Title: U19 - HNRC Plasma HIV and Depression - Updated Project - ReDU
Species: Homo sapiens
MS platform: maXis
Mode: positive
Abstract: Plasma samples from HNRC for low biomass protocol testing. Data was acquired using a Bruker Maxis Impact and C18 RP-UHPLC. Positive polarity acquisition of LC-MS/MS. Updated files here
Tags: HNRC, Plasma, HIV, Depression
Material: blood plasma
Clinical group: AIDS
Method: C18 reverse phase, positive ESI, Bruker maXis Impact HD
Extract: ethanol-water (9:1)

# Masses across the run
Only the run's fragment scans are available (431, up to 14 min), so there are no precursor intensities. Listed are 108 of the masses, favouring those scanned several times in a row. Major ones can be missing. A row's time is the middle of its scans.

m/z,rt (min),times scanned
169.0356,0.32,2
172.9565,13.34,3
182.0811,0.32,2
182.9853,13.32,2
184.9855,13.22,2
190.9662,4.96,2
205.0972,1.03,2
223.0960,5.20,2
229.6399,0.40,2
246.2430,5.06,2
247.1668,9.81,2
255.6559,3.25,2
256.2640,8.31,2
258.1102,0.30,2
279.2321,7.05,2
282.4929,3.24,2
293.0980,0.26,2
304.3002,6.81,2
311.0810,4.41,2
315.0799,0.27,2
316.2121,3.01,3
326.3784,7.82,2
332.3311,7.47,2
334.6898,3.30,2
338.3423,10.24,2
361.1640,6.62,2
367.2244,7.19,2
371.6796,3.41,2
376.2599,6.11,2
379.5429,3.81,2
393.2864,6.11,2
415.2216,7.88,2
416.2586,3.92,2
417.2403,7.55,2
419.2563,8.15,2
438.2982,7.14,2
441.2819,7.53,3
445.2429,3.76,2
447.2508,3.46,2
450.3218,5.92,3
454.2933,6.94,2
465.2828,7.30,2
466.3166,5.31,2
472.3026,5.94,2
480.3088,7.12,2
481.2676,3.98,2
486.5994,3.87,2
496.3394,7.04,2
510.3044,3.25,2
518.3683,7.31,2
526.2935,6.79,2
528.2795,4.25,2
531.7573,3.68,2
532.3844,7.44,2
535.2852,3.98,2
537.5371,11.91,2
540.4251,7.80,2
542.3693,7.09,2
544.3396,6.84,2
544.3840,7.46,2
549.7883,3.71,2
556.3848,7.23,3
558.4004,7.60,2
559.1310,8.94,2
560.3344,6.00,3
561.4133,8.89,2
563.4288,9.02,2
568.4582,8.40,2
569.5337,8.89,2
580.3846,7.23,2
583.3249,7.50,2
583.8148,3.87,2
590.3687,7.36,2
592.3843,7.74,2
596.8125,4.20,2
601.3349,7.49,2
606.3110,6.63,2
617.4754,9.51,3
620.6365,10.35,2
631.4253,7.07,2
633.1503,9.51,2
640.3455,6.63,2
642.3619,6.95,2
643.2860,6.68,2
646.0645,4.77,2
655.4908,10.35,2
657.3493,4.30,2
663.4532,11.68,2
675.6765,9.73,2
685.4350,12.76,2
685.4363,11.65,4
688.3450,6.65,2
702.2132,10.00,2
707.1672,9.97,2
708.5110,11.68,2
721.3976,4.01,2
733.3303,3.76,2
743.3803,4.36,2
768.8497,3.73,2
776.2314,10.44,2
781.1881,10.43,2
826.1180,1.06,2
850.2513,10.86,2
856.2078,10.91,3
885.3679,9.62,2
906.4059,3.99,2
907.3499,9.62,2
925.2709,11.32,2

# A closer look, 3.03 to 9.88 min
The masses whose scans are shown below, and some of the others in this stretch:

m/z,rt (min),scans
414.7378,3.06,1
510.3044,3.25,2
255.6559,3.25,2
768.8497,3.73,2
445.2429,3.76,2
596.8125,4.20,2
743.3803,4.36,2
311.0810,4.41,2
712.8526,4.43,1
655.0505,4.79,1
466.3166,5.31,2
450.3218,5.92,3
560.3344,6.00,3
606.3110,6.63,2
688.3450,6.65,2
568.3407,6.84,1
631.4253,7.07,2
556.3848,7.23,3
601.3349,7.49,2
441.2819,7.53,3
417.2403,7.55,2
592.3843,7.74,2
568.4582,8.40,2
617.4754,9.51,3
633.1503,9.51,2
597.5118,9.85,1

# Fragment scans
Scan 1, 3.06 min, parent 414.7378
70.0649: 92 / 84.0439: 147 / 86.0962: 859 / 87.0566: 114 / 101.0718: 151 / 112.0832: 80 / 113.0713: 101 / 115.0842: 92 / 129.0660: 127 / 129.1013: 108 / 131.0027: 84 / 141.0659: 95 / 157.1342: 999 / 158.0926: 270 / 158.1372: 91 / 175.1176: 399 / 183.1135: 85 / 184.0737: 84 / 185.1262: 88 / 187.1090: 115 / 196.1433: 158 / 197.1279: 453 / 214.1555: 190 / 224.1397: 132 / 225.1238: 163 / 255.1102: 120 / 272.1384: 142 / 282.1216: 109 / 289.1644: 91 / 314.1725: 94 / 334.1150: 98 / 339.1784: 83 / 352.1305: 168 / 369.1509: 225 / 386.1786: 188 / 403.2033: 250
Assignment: By mass alone: 158.0926 C6H12N3O2+, 157.1342 C8H17N2O+, 141.0659 C6H9N2O2+, 129.0660 C5H9N2O2+, 113.0713 C5H9N2O+, 86.0962 C5H12N+, 84.0439 C4H6NO+, 70.0649 C4H8N+. No confident formula. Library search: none.

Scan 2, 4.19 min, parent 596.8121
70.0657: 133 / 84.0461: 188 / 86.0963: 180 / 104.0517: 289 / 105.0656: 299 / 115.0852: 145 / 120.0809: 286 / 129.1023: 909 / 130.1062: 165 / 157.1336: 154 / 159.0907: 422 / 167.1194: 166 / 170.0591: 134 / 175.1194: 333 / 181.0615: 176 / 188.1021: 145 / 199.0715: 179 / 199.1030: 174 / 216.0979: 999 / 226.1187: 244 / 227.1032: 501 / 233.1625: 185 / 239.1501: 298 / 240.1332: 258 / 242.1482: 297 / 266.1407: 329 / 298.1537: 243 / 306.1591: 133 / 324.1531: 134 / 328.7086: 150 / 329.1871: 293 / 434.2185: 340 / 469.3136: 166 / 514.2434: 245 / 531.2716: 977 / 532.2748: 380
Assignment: By mass alone: 157.1336 C8H17N2O+, 129.1023 C6H13N2O+, 120.0809 C8H10N+, 105.0656 C3H9N2O2+, 86.0963 C5H12N+, 70.0657 C4H8N+. No confident formula. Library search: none.

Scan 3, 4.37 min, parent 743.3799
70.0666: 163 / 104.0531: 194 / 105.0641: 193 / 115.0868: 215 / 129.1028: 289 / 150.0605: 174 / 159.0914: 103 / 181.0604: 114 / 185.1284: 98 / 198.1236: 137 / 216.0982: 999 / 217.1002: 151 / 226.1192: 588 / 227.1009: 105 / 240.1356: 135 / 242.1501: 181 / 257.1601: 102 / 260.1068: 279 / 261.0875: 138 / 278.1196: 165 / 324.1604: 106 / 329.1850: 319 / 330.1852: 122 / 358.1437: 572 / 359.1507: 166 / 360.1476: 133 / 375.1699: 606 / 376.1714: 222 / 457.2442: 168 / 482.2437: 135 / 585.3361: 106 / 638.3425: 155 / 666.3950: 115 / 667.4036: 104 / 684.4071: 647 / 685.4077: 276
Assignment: By mass alone: 159.0914 C10H11N2+, 129.1028 C6H13N2O+, 115.0868 C5H11N2O+. No confident formula. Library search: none.

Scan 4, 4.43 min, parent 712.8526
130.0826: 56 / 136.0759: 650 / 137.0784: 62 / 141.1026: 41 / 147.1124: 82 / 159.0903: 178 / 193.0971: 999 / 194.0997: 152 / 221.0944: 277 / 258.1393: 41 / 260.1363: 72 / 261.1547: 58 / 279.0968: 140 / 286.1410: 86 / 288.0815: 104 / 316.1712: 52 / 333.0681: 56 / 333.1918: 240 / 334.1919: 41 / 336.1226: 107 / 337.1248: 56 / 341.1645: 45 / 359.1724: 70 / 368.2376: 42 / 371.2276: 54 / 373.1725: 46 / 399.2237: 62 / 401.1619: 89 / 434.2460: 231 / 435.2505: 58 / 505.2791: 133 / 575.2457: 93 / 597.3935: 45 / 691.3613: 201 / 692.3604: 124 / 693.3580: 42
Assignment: By mass alone: 147.1124 C6H15N2O2+, 136.0759 C8H10NO+. No confident formula. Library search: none.

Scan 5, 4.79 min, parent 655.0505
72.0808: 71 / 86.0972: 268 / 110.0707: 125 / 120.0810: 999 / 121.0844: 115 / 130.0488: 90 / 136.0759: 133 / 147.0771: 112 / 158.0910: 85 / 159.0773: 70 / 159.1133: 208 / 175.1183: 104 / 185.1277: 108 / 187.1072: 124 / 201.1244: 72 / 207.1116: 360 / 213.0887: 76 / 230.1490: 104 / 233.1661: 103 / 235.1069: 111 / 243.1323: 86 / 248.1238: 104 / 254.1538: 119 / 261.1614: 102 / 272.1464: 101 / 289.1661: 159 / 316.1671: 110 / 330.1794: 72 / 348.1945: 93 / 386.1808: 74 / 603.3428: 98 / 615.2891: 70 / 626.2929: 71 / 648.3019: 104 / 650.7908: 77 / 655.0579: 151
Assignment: By mass alone: 159.1133 C7H15N2O2+, 147.0771 C5H11N2O3+, 136.0759 C8H10NO+, 120.0810 C8H10N+, 110.0707 C5H8N3+, 72.0808 C4H10N+. No confident formula. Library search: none.

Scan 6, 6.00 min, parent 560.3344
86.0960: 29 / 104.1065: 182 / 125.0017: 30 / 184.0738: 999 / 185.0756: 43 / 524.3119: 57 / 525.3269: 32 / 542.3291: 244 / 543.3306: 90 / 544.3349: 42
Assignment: Ion C28H51NO8P+, likely [M+H]+ of C28H50NO8P; structure open. Confidence 0.99. Likely class: Glycerophospholipids.
Peaks: 104.1065 C5H14NO+; 184.0738 C5H15NO4P+; 524.3119 C28H47NO6P+ loss of 2 H2O

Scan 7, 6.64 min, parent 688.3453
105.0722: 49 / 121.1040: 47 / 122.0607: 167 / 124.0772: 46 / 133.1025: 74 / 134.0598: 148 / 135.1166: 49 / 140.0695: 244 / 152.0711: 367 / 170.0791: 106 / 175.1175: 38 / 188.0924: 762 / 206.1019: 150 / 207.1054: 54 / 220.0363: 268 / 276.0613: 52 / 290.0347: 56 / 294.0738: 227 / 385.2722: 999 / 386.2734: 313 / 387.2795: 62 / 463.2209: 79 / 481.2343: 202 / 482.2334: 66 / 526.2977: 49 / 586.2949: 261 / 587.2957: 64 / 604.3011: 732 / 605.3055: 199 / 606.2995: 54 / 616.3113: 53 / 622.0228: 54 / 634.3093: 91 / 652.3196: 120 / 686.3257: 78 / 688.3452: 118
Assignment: Tentatively CCC=CCC=CCC=CCC=CCC=CCC=CCCC(=O)OC(CO)COP(=O)(O)OCCNCC1(O)OCC(O)C(O)C1O or a related isomer (C33H54NO12P, [M+H]+). Confidence 0.51.
Peaks: 122.0607 C7H8NO+; 134.0598 C8H8NO+; 135.1166 C10H15+; 152.0711 C8H10NO2+; 188.0924 C8H14NO4+; 206.1019 C8H16NO5+; 220.0363 C7H11NO5P+; 294.0738 C10H17NO7P+; 385.2722 C18H42O6P+; 481.2343 C25H38O7P+; 586.2949 C32H45NO7P+; 604.3011 C29H49O11P+•; 688.3452 precursor
Ranked candidates for C33H54NO12P [M+H]+: 0.37 CCC=CCC=CCC=CCC=CCC=CCC=CCCC(=O)OC(CO)COP(=O)(O)OCCNCC1(O)OCC(O)C(O)C1O; 0.33 CCC=CCC=CCC=CCC=CCC=CCC=CCCC(=O)OCC(O)COP(=O)(O)OCCNCC1(O)OCC(O)C(O)C1O; 0.30 something else

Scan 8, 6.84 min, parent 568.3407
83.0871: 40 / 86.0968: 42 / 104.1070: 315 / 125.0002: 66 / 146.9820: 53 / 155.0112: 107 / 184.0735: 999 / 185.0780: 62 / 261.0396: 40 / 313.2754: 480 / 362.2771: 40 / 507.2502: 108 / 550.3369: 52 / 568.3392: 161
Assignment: Probably LPC 22:6, C30H50NO7P, as [M+H]+. Confidence 0.80.
Peaks: 86.0968 C5H12N+; 104.1070 C5H14NO+; 125.0002 C2H6O4P+; 155.0112 C3H8O5P+; 184.0735 C5H15NO4P+; 313.2754 C22H35N+•; 568.3392 precursor

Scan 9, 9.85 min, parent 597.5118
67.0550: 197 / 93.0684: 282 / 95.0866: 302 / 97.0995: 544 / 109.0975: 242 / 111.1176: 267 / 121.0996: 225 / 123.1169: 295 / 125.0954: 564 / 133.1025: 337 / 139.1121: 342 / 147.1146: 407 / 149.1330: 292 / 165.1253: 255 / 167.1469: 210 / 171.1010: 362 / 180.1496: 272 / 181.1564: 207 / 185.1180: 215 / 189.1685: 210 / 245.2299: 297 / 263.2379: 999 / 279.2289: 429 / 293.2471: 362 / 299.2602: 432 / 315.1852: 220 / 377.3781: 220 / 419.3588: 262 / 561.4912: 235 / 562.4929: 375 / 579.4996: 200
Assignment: Best ion formula, uncertain: C36H69O6+. This scan alone may not settle the call.

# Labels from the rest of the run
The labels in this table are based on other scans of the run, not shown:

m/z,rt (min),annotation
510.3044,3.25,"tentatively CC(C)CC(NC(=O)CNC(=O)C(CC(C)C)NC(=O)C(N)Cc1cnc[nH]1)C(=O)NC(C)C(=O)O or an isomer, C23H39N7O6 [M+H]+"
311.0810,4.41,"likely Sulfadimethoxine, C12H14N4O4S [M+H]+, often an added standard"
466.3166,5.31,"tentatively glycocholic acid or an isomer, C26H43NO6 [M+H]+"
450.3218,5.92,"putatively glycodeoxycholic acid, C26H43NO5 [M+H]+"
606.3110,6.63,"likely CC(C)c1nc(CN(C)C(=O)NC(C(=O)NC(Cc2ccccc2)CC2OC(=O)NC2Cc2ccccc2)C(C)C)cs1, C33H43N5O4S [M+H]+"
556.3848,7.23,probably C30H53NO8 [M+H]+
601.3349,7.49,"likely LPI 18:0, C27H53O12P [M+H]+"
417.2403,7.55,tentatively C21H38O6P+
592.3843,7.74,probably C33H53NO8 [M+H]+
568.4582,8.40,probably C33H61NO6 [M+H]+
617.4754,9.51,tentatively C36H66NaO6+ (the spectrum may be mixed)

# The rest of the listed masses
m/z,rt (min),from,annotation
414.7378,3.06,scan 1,unlabelled
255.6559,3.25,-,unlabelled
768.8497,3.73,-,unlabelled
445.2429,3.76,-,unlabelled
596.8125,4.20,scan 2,unlabelled
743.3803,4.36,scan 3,unlabelled
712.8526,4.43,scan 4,unlabelled
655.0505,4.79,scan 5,unlabelled
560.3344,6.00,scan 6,probably C28H50NO8P [M+H]+
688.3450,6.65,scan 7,"tentatively CCC=CCC=CCC=CCC=CCC=CCC=CCCC(=O)OC(CO)COP(=O)(O)OCCNCC1(O)OCC(O)C(O)C1O or an isomer, C33H54NO12P [M+H]+"
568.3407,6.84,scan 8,"likely LPC 22:6, C30H50NO7P [M+H]+"
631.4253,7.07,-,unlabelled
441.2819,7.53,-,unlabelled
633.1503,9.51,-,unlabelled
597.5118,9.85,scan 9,tentatively C36H69O6+